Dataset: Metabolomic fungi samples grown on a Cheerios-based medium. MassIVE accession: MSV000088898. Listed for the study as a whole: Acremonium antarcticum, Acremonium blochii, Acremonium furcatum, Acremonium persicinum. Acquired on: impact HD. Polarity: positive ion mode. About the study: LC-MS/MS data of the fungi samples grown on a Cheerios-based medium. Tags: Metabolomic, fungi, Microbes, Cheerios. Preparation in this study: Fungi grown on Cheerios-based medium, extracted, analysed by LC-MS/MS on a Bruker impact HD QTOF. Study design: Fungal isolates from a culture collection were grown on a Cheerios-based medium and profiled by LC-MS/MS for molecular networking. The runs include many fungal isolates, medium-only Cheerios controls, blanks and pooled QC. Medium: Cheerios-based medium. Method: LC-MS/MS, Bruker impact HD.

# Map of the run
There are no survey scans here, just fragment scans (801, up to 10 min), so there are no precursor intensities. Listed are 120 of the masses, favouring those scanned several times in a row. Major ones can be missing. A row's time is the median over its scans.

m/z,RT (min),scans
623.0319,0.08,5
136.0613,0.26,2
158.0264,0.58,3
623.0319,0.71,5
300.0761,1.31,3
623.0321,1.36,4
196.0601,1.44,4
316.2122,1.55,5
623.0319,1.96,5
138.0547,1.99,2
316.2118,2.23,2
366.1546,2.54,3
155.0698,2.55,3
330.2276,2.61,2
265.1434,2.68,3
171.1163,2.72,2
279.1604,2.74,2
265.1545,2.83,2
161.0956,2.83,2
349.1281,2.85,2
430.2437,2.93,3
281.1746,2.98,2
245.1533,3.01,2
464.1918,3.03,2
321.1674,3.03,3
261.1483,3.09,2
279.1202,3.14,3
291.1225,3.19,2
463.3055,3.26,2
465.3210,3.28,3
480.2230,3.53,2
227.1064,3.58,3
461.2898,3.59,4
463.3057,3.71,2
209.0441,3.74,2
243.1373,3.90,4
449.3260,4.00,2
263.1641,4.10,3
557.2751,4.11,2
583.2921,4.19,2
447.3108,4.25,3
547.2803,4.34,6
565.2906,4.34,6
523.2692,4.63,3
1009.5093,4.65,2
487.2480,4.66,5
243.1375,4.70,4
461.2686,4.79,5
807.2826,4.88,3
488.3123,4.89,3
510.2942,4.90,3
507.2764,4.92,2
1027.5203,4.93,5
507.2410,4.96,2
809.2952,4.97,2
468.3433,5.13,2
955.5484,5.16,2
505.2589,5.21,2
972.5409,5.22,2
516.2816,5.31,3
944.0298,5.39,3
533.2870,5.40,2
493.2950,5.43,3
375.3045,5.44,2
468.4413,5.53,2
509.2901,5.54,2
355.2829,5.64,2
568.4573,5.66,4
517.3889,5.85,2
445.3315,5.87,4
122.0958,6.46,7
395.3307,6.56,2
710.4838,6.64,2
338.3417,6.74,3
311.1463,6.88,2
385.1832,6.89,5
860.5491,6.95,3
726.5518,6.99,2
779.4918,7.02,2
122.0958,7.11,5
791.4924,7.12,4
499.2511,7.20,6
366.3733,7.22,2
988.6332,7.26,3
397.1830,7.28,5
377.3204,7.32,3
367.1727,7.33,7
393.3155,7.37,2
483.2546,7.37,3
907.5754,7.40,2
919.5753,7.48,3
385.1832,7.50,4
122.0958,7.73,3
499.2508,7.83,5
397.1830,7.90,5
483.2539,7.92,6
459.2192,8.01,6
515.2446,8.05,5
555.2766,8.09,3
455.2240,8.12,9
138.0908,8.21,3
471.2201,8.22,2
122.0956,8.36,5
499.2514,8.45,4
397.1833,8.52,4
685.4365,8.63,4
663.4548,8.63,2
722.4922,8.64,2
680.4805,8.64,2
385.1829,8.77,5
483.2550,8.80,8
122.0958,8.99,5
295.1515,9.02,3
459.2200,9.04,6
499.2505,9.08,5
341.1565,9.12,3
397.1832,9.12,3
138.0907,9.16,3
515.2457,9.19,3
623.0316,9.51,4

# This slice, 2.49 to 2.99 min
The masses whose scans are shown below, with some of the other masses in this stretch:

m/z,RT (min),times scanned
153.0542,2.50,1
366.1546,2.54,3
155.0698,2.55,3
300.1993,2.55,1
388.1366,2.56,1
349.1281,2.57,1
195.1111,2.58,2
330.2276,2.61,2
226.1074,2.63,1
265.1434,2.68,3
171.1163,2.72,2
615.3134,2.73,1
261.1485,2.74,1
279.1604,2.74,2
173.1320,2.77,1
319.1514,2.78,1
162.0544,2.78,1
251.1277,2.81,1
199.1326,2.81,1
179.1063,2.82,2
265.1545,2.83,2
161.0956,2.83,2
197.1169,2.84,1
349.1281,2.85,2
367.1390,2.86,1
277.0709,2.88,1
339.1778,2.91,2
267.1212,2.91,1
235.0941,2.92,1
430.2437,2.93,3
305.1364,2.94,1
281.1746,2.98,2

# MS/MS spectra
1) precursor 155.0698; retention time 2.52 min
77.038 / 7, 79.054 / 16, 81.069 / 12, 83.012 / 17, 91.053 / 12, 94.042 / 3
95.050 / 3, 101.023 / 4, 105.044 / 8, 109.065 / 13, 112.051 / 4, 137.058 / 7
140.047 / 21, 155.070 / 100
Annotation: C8H11O3+; most likely C8H10O3 as [M+H]+. No structure assigned. (p = 0.84).
Candidates for C8H10O3 [M+H]+, with the chance of each: Terrein, CCCC1CC(=O)C(=O)C1=O 6% | Marilactone, CCc1cc(O)c(C)c(=O)o1 4% | other 90%
Assigned peaks: 77.038 C6H5+ | 79.054 C6H7+ | 81.069 C6H9+ | 83.012 C4H3O2+ | 91.053 C7H7+ | 95.050 C6H7O+ | 101.023 C4H5O3+ | 109.065 C7H9O+ | 137.058 C8H9O2+ | 155.070 C8H11O3+ (precursor)

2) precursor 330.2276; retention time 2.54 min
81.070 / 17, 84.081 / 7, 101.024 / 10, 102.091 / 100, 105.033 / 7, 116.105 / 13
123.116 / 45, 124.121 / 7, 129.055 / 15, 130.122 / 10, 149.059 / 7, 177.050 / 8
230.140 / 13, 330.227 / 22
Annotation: C17H32NO5+; most likely C17H31NO5 as [M+H]+. No structure assigned. (p = 0.75).
Candidates for C17H31NO5 [M+H]+, with the chance of each: CCOC(=O)CCC(=O)OC1CC(C)(C)N(CCO)C(C)(C)C1 (in silico) 19% | other 81%
Assigned peaks: 81.070 C6H9+ | 84.081 C5H10N+ | 101.024 C4H5O3+ | 102.091 C5H12NO+ | 105.033 C7H5O+ | 116.105 C6H14NO+ | 123.116 C9H15+ | 129.055 C6H9O3+ | 130.122 C7H16NO+ | 149.059 C9H9O2+ | 230.140 C11H20NO4+ | 330.227 C17H32NO5+ (precursor)

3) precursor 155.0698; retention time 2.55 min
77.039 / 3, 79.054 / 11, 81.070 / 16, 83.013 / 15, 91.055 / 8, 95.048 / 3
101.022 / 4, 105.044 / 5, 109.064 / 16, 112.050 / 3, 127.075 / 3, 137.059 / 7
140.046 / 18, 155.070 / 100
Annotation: C8H11O3+; most likely C8H10O3 as [M+H]+. No structure assigned. (p = 0.85).
Candidates for C8H10O3 [M+H]+, with the chance of each: Terrein, CCCC1CC(=O)C(=O)C1=O 6% | Marilactone, CCc1cc(O)c(C)c(=O)o1 4% | other 90%
Assigned peaks: 77.039 C6H5+ | 79.054 C6H7+ | 81.070 C6H9+ | 83.013 C4H3O2+ | 91.055 C7H7+ | 95.048 C6H7O+ | 101.022 C4H5O3+ | 109.064 C7H9O+ | 127.075 C7H11O2+ | 137.059 C8H9O2+ | 155.070 C8H11O3+ (precursor)

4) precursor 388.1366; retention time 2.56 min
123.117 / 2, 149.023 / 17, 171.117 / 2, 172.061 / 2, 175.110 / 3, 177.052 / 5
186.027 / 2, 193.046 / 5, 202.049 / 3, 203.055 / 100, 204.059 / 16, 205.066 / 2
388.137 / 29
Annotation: The ion is C18H23NNaO7+. Another ion of the same compound would help confirm this. (p = 0.92).
Assigned peaks: 149.023 C8H5O3+ | 177.052 C8H10NaO3+ | 193.046 C8H10NaO4+ | 203.055 C8H11O6+ | 388.137 C18H23NNaO7+ (precursor)

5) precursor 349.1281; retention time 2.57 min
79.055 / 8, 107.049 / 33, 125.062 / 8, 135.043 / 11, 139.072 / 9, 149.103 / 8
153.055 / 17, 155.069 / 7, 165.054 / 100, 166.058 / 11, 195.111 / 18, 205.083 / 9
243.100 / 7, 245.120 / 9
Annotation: C18H21O7+; most likely C18H20O7 as [M+H]+. No structure assigned. (p = 0.92).
Candidates, with the chance of each: COC1(C)C(O)C(=O)C(C)=C2Oc3c(C)c(O)cc(C)c3C(=O)OC21 as [M+H]+ 6% | Roseopurpurin A, COC1(C)C(O)C(O)=C(C)C(=O)C1Oc1c(C)c(O)cc(C)c1C(=O)O as [M+H-H2O]+ 5% | Roseopurpurin C, COC1(C)C(O)C(=O)C(C)=C2OC(=O)c3c(C)cc(O)c(C)c3OC21 as [M+H]+ 5% | other 84%
Assigned peaks: 79.055 C6H7+ | 107.049 C7H7O+ | 135.043 C8H7O2+ | 153.055 C8H9O3+ | 155.069 C8H11O3+ | 165.054 C9H9O3+ | 243.100 C15H15O3+

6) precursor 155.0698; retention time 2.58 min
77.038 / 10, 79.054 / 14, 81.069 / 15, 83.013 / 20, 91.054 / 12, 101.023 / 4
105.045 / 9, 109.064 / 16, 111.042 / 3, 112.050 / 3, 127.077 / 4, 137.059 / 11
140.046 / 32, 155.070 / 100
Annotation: C8H11O3+; most likely C8H10O3 as [M+H]+. No structure assigned. (p = 0.85).
Candidates for C8H10O3 [M+H]+, with the chance of each: Terrein, CCCC1CC(=O)C(=O)C1=O 6% | Marilactone, CCc1cc(O)c(C)c(=O)o1 4% | other 90%
Assigned peaks: 77.038 C6H5+ | 79.054 C6H7+ | 81.069 C6H9+ | 83.013 C4H3O2+ | 91.054 C7H7+ | 101.023 C4H5O3+ | 109.064 C7H9O+ | 137.059 C8H9O2+ | 155.070 C8H11O3+ (precursor)

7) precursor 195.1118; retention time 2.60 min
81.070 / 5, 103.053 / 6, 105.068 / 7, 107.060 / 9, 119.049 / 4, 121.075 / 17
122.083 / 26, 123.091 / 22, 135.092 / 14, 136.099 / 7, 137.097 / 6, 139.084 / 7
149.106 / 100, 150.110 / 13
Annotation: The ion is C10H15N2O2+. (p = 1.00).
Assigned peaks: 81.070 C6H9+ | 103.053 C8H7+ | 107.060 C6H7N2+ | 119.049 C8H7O+ | 121.075 C7H9N2+ | 135.092 C8H11N2+ | 137.097 C9H13O+ | 149.106 C9H13N2+

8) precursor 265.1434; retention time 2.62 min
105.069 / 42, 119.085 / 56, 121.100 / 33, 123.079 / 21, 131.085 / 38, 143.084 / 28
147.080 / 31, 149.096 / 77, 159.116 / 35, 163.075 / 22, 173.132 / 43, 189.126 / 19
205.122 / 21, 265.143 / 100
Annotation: The ion is C15H21O4+. (p = 1.00).
Assigned peaks: 105.069 C8H9+ | 119.085 C9H11+ | 121.100 C9H13+ | 131.085 C10H11+ | 143.084 C11H11+ | 147.080 C10H11O+ | 149.096 C10H13O+ | 159.116 C12H15+ | 163.075 C10H11O2+ | 189.126 C13H17O+ | 205.122 C13H17O2+ | 265.143 C15H21O4+ (precursor)

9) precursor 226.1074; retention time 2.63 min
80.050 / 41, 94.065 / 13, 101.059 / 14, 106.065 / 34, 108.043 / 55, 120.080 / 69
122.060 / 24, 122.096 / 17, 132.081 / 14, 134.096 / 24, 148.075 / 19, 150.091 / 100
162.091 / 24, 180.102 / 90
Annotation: C11H16NO4+; most likely C11H15NO4 as [M+H]+. No structure assigned. (p = 0.99).
Assigned peaks: 80.050 C5H6N+ | 94.065 C6H8N+ | 101.059 C5H9O2+ | 106.065 C7H8N+ | 108.043 C6H6NO+ | 120.080 C8H10N+ | 122.060 C7H8NO+ | 122.096 C8H12N+ | 132.081 C9H10N+ | 134.096 C9H12N+ | 148.075 C9H10NO+ | 150.091 C9H12NO+ | 162.091 C10H12NO+ | 180.102 C10H14NO2+

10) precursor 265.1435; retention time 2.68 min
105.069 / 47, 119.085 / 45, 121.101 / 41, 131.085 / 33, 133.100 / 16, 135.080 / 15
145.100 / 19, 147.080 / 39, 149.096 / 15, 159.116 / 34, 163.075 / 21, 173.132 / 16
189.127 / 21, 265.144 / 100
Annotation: The ion is C15H21O4+. (p = 1.00).
Assigned peaks: 105.069 C8H9+ | 119.085 C9H11+ | 121.101 C9H13+ | 131.085 C10H11+ | 133.100 C10H13+ | 135.080 C9H11O+ | 145.100 C11H13+ | 147.080 C10H11O+ | 149.096 C10H13O+ | 159.116 C12H15+ | 163.075 C10H11O2+ | 189.127 C13H17O+ | 265.144 C15H21O4+ (precursor)

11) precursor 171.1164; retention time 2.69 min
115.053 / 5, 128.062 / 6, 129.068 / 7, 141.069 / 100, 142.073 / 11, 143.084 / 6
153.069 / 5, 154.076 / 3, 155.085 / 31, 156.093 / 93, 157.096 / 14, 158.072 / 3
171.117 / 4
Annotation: The ion is C13H15+. (p = 0.99).
Assigned peaks: 115.053 C9H7+ | 141.069 C11H9+ | 155.085 C12H11+ | 171.117 C13H15+ (precursor)

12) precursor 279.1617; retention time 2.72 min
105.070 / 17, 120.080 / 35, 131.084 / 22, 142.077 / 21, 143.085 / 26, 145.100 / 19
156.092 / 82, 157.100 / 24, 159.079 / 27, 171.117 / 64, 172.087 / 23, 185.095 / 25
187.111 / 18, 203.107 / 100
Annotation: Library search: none. No formula scored well. Low-mass fragments fit 171.117 C13H15+, 145.100 C11H13+, 105.070 C8H9+.

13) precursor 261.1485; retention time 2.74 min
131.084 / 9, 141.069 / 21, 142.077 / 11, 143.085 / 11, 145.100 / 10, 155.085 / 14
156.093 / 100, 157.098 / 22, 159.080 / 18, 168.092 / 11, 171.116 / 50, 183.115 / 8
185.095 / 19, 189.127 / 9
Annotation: The ion is C16H21O3+. (p = 1.00).
Assigned peaks: 131.084 C10H11+ | 141.069 C11H9+ | 143.085 C11H11+ | 145.100 C11H13+ | 155.085 C12H11+ | 159.080 C11H11O+ | 171.116 C13H15+ | 183.115 C14H15+ | 185.095 C13H13O+ | 189.127 C13H17O+

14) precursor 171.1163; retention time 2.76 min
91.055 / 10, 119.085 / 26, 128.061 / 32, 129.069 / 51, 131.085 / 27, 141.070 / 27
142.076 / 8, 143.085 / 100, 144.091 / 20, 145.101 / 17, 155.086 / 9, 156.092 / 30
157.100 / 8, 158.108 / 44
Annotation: The ion is C13H15+. (p = 1.00).
Assigned peaks: 91.055 C7H7+ | 119.085 C9H11+ | 129.069 C10H9+ | 131.085 C10H11+ | 141.070 C11H9+ | 143.085 C11H11+ | 145.101 C11H13+ | 155.086 C12H11+ | 157.100 C12H13+

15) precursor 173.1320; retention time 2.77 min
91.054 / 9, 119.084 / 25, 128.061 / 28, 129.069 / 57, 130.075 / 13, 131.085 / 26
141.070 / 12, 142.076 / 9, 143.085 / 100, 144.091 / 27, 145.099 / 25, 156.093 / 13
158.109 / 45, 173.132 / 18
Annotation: The ion is C13H17+. (p = 0.91).
Assigned peaks: 91.054 C7H7+ | 119.084 C9H11+ | 129.069 C10H9+ | 131.085 C10H11+ | 143.085 C11H11+ | 145.099 C11H13+

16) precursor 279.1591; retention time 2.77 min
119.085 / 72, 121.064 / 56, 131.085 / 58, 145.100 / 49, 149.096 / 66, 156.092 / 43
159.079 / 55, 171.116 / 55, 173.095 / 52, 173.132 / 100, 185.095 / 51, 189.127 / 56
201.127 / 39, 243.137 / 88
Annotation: C16H23O4+; most likely C16H22O4 as [M+H]+. No structure assigned. (p = 0.87).
Assigned peaks: 119.085 C9H11+ | 121.064 C8H9O+ | 131.085 C10H11+ | 145.100 C11H13+ | 149.096 C10H13O+ | 159.079 C11H11O+ | 171.116 C13H15+ | 173.095 C12H13O+ | 185.095 C13H13O+ | 189.127 C13H17O+ | 201.127 C14H17O+ | 243.137 C16H19O2+

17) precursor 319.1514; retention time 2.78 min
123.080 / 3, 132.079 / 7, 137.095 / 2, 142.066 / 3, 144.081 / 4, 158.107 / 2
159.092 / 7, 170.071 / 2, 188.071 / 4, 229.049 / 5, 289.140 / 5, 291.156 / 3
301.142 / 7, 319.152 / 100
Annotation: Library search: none. No formula scored well. Neutral losses: CO to 291.156, CH2O to 289.140. Low-mass fragments fit 144.081 C10H10N+, 142.066 C10H8N+.

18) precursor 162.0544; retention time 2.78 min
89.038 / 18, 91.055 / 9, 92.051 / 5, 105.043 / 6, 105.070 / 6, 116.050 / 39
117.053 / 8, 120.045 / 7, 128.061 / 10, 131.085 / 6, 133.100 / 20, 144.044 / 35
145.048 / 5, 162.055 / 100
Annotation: Ion formula probably C9H8NO2+. A better scan would help confirm this. (p = 0.87).
Candidates, with the chance of each: Cc1nc2ccccc2c(=O)o1 as [M+H]+ 7% | N-Acetylanthranilic acid, CC(=O)Nc1ccccc1C(=O)O as [M+H-H2O]+ 5% | other 88%
Assigned peaks: 89.038 C7H5+ | 91.055 C7H7+ | 116.050 C8H6N+ | 120.045 C7H6NO+ | 144.044 C9H6NO+ | 162.055 C9H8NO2+ (precursor)

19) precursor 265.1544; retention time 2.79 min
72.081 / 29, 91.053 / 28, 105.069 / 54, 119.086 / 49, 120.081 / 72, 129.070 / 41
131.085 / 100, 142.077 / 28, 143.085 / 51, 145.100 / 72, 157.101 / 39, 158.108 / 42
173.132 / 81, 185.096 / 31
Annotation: Tentatively Phenylalanylvaline, CC(C)C(NC(=O)C(N)Cc1ccccc1)C(=O)O or a related isomer (C14H20N2O3, [M+H]+). (p = 0.61). Likely class: Carboxylic acids and derivatives. A better scan would help confirm this.
Assigned peaks: 72.081 C4H10N+ | 91.053 C7H7+ | 105.069 C8H9+ | 119.086 C9H11+ | 120.081 C8H10N+ | 129.070 C10H9+ | 131.085 C10H11+ | 143.085 C11H11+ | 145.100 C11H13+ | 157.101 C12H13+ | 185.096 C13H13O+

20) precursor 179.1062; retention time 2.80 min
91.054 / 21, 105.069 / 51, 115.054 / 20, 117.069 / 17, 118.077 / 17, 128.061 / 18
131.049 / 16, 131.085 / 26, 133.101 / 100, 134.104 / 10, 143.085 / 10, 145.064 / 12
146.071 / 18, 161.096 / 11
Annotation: The ion is C11H15O2+. (p = 1.00).
Assigned peaks: 91.054 C7H7+ | 105.069 C8H9+ | 115.054 C9H7+ | 117.069 C9H9+ | 131.049 C9H7O+ | 131.085 C10H11+ | 133.101 C10H13+ | 143.085 C11H11+ | 145.064 C10H9O+ | 161.096 C11H13O+

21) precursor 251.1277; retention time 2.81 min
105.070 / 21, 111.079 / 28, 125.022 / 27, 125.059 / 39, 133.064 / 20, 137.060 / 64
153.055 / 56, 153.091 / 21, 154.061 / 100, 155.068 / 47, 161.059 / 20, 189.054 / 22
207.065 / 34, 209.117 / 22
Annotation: The ion is C14H19O4+. (p = 0.99).
Assigned peaks: 105.070 C8H9+ | 111.079 C7H11O+ | 125.022 C6H5O3+ | 125.059 C7H9O2+ | 133.064 C9H9O+ | 137.060 C8H9O2+ | 153.055 C8H9O3+ | 153.091 C9H13O2+ | 161.059 C10H9O2+ | 189.054 C11H9O3+ | 207.065 C11H11O4+ | 209.117 C12H17O3+

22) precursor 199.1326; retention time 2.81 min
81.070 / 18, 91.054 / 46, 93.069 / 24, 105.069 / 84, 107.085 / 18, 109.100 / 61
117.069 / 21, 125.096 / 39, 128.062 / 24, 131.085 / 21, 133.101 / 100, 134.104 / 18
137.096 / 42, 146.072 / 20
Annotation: Level 3: related to the [M+H]+ ion of Loliolide, CC1(C)CC(O)CC2(C)OC(=O)C=C12, with +H2 (+2.0157 Da). Ion C11H19O3+, neutral C11H18O3. The formula is firmer than the structure.
Assigned peaks: 81.070 C6H9+ | 91.054 C7H7+ | 93.069 C7H9+ | 105.069 C8H9+ | 107.085 C8H11+ | 109.100 C8H13+ | 117.069 C9H9+ | 131.085 C10H11+ | 133.101 C10H13+ | 137.096 C9H13O+

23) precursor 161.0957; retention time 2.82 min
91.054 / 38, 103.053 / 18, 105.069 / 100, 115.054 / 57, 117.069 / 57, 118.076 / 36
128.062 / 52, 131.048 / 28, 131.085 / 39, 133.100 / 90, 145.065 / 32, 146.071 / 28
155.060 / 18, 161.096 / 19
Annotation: The ion is C11H13O+. May be an in-source fragment. (p = 0.99).
Assigned peaks: 91.054 C7H7+ | 103.053 C8H7+ | 105.069 C8H9+ | 115.054 C9H7+ | 117.069 C9H9+ | 131.048 C9H7O+ | 131.085 C10H11+ | 133.100 C10H13+ | 145.065 C10H9O+ | 161.096 C11H13O+ (precursor)

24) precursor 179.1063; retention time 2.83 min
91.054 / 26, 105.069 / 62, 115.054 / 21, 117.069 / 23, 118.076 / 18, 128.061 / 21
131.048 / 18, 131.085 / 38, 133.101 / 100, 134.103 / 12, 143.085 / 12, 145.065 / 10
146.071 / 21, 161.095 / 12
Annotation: The ion is C11H15O2+. (p = 1.00).
Assigned peaks: 91.054 C7H7+ | 105.069 C8H9+ | 115.054 C9H7+ | 117.069 C9H9+ | 131.048 C9H7O+ | 131.085 C10H11+ | 133.101 C10H13+ | 143.085 C11H11+ | 145.065 C10H9O+ | 161.095 C11H13O+

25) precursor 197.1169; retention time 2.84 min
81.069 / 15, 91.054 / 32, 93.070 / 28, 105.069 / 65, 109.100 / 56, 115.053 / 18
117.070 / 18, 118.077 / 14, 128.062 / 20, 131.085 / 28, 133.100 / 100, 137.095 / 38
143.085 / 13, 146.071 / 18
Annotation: Tentative: Loliolide (C11H16O3, [M+H]+), CC1(C)CC(O)CC2(C)OC(=O)C=C12, or a close isomer.
Assigned peaks: 81.069 C6H9+ | 91.054 C7H7+ | 93.070 C7H9+ | 105.069 C8H9+ | 109.100 C8H13+ | 115.053 C9H7+ | 117.070 C9H9+ | 131.085 C10H11+ | 133.100 C10H13+ | 137.095 C9H13O+ | 143.085 C11H11+

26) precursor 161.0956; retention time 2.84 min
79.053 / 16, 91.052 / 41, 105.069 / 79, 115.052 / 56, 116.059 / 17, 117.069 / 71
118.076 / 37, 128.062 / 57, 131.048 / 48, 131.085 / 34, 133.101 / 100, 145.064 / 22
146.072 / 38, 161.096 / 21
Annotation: Appears at about the same time as scan 25, and together they fit one molecule, C11H16O3, as [M+H]+ there and [M+H-2H2O]+ here. The ion is then C11H13O+.
Assigned peaks: 79.053 C6H7+ | 105.069 C8H9+ | 117.069 C9H9+ | 131.048 C9H7O+ | 131.085 C10H11+ | 133.101 C10H13+ | 145.064 C10H9O+ | 161.096 C11H13O+ (precursor)

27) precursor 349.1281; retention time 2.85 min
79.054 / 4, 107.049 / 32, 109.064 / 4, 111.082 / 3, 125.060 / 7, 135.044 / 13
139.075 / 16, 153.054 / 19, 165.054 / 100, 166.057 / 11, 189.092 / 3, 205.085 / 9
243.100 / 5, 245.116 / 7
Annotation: C18H21O7+; most likely C18H20O7 as [M+H]+. No structure assigned. (p = 0.95).
Candidates, with the chance of each: COC1(C)C(O)C(=O)C(C)=C2Oc3c(C)c(O)cc(C)c3C(=O)OC21 as [M+H]+ 6% | Roseopurpurin A, COC1(C)C(O)C(O)=C(C)C(=O)C1Oc1c(C)c(O)cc(C)c1C(=O)O as [M+H-H2O]+ 5% | Roseopurpurin C, COC1(C)C(O)C(=O)C(C)=C2OC(=O)c3c(C)cc(O)c(C)c3OC21 as [M+H]+ 5% | other 84%
Assigned peaks: 79.054 C6H7+ | 107.049 C7H7O+ | 125.060 C7H9O2+ | 135.044 C8H7O2+ | 139.075 C8H11O2+ | 153.054 C8H9O3+ | 165.054 C9H9O3+ | 205.085 C12H13O3+ | 243.100 C15H15O3+ | 245.116 C15H17O3+

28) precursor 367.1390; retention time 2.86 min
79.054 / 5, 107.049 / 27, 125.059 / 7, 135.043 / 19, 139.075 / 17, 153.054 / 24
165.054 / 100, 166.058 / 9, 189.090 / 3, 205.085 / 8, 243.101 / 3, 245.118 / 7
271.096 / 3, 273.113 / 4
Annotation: [M+H]+ of C18H22O8; best candidate, uncertain: Roseopurpurin A, COC1(C)C(O)C(O)=C(C)C(=O)C1Oc1c(C)c(O)cc(C)c1C(=O)O. (p = 0.55). Likely class: Benzene and substituted derivatives.
Candidates for C18H22O8 [M+H]+, with the chance of each: Roseopurpurin A, COC1(C)C(O)C(O)=C(C)C(=O)C1Oc1c(C)c(O)cc(C)c1C(=O)O 55% | COC(=O)c1c(C)cc(O)c(C)c1OC1C(=O)C(C)=C(O)C(O)C1(C)O (in silico) 4% | other 41%
Assigned peaks: 79.054 C6H7+ | 107.049 C7H7O+ | 125.059 C7H9O2+ | 135.043 C8H7O2+ | 139.075 C8H11O2+ | 153.054 C8H9O3+ | 165.054 C9H9O3+ | 205.085 C12H13O3+ | 245.118 C15H17O3+

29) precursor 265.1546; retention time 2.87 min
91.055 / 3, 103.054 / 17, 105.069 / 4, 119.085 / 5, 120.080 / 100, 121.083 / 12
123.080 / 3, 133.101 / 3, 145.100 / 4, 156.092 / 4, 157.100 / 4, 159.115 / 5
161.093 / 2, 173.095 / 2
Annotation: Tentatively Phenylalanylvaline, CC(C)C(NC(=O)C(N)Cc1ccccc1)C(=O)O or a related isomer (C14H20N2O3, [M+H]+). (p = 0.63). Likely class: Carboxylic acids and derivatives.
Assigned peaks: 103.054 C8H7+ | 105.069 C8H9+ | 119.085 C9H11+ | 120.080 C8H10N+

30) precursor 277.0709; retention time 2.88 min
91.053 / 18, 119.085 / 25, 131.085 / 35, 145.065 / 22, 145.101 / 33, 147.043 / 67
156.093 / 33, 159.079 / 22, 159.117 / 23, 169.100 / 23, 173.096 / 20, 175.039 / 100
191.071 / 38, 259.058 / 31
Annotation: C14H13O6+; most likely C14H12O6 as [M+H]+. No structure assigned. (p = 0.91).
Assigned peaks: 91.053 C7H7+ | 131.085 C10H11+ | 145.065 C10H9O+ | 145.101 C11H13+ | 147.043 C9H7O2+ | 159.079 C11H11O+ | 175.039 C10H7O3+ | 191.071 C11H11O3+ | 259.058 C14H11O5+

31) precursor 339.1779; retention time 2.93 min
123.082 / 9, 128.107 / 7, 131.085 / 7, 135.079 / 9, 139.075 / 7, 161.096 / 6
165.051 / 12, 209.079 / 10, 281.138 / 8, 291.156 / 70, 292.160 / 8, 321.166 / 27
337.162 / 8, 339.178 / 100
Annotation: Ion formula probably C16H28NaO6+. Another ion of the same compound would help confirm this. (p = 0.84).
Assigned peaks: 131.085 C10H11+ | 139.075 C8H11O2+ | 161.096 C11H13O+ | 165.051 C7H10NaO3+ | 209.079 C9H14NaO4+ | 291.156 C15H24NaO4+ | 321.166 C16H26NaO5+ | 339.178 C16H28NaO6+ (precursor)

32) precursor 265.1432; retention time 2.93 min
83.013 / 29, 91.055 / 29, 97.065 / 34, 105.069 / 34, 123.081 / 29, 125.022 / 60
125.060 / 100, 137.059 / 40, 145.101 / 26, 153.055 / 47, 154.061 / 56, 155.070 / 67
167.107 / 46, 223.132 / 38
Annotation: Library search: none. Candidate ion formulas, none certain: C15H21O4+ 0.78. If C15H21O4+: fragment formulas: 223.132 C13H19O3+, 167.107 C10H15O2+, 155.070 C8H11O3+, 153.055 C8H9O3+, 145.101 C11H13+, 137.059 C8H9O2+, 125.060 C7H9O2+, 125.022 C6H5O3+, 105.069 C8H9+, 97.065 C6H9O+, 91.055 C7H7+, 83.013 C4H3O2+. Neutral losses: C2H2O to 223.132.

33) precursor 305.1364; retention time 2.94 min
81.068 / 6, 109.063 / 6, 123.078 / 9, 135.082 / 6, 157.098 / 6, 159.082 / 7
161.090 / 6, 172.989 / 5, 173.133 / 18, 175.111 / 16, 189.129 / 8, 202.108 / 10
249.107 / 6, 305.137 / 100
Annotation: Ion formula probably C15H22NaO5+. (p = 0.59).
Candidates for C15H22O5 [M+Na]+, with the chance of each: Scirpentriol, CC1=CC2OC3C(O)C(O)C(C)(C2(CO)CC1)C31CO1 21% | CC(C=CC1(O)C2(C)COC1(C)CC(O)C2)=CC(=O)O 9% | other 70%
Assigned peaks: 109.063 C5H10NaO+ | 175.111 C12H15O+ | 249.107 C12H18NaO4+ | 305.137 C15H22NaO5+ (precursor)

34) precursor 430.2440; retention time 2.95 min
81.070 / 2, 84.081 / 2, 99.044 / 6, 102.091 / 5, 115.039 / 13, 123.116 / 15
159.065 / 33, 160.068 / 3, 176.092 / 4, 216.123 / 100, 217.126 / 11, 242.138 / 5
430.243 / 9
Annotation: Likely COC(=O)CCC(=O)OCCN1C(C)(C)CC(OC(=O)CCC(=O)OC)CC1(C)C (C21H35NO8, [M+H]+). (p = 0.78).
Candidates for C21H35NO8 [M+H]+, with the chance of each: COC(=O)CCC(=O)OCCN1C(C)(C)CC(OC(=O)CCC(=O)OC)CC1(C)C 78% | other 22%
Assigned peaks: 99.044 C5H7O2+ | 102.091 C5H12NO+ | 115.039 C5H7O3+ | 123.116 C9H15+ | 159.065 C7H11O4+ | 176.092 C7H14NO4+ | 216.123 C10H18NO4+ | 242.138 C12H20NO4+ | 430.243 C21H36NO8+ (precursor)

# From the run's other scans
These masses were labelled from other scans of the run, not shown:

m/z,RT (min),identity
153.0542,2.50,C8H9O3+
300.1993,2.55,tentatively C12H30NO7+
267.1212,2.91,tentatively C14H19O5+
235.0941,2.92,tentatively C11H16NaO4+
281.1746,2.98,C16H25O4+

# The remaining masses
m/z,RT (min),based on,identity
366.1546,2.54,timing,probably [M+NH4]+ of the molecule that gives 349.1281 (C18H20O7)
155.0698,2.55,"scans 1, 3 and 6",probably C8H10O3 [M+H]+
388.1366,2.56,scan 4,probably C18H23NNaO7+
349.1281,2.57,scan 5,probably C18H20O7 [M+H]+
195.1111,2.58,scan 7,C10H15N2O2+
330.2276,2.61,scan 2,probably C17H31NO5 [M+H]+
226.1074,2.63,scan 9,probably C11H15NO4 [M+H]+
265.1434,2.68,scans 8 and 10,C15H21O4+
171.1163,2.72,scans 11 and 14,C13H15+
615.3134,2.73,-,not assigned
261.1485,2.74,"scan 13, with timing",probably [M+H-H2O]+ of the molecule that gives 279.1604 (C16H22O4)
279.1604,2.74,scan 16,probably C16H22O4 [M+H]+
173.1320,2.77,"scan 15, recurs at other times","C13H17+ (perhaps background, or a peak's tail)"
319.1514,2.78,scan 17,not assigned
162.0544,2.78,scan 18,tentatively C9H8NO2+
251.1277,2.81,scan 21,C14H19O4+
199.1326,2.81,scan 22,probably C11H18O3 [M+H]+
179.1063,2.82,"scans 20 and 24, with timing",probably [M+H-H2O]+ of the molecule that gives 197.1169 (tentatively Loliolide or an isomer)
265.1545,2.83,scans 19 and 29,"tentatively Phenylalanylvaline or an isomer, C14H20N2O3 [M+H]+"
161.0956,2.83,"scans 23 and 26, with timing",probably [M+H-2H2O]+ of the molecule that gives 197.1169 (tentatively Loliolide or an isomer)
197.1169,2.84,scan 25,"tentatively Loliolide or an isomer, C11H16O3 [M+H]+"
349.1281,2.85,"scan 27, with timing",probably [M+H-H2O]+ of the molecule that gives 367.1390 (tentatively Roseopurpurin A)
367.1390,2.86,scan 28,"tentatively Roseopurpurin A, C18H22O8 [M+H]+"
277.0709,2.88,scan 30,probably C14H12O6 [M+H]+
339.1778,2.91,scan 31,tentatively C16H28NaO6+
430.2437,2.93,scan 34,"likely COC(=O)CCC(=O)OCCN1C(C)(C)CC(OC(=O)CCC(=O)OC)CC1(C)C, C21H35NO8 [M+H]+, usually a lab contaminant"
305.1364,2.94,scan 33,tentatively C15H22NaO5+

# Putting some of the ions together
- At 2.57 min, 2 masses probably come from one molecule, C18H20O7: 349.1281 [M+H]+ and 366.1546 [M+NH4]+.
- At 2.74 min, 2 masses probably come from one molecule, C16H22O4: 279.1604 [M+H]+ and 261.1485 [M+H-H2O]+.
- At 2.84 min, 3 masses probably come from one molecule, tentatively Loliolide or an isomer (C11H16O3): 197.1169 [M+H]+, 179.1063 [M+H-H2O]+ and 161.0956 [M+H-2H2O]+.
- At 2.86 min, 2 masses probably come from one molecule, tentatively Roseopurpurin A (C18H22O8): 367.1390 [M+H]+ and 349.1281 [M+H-H2O]+.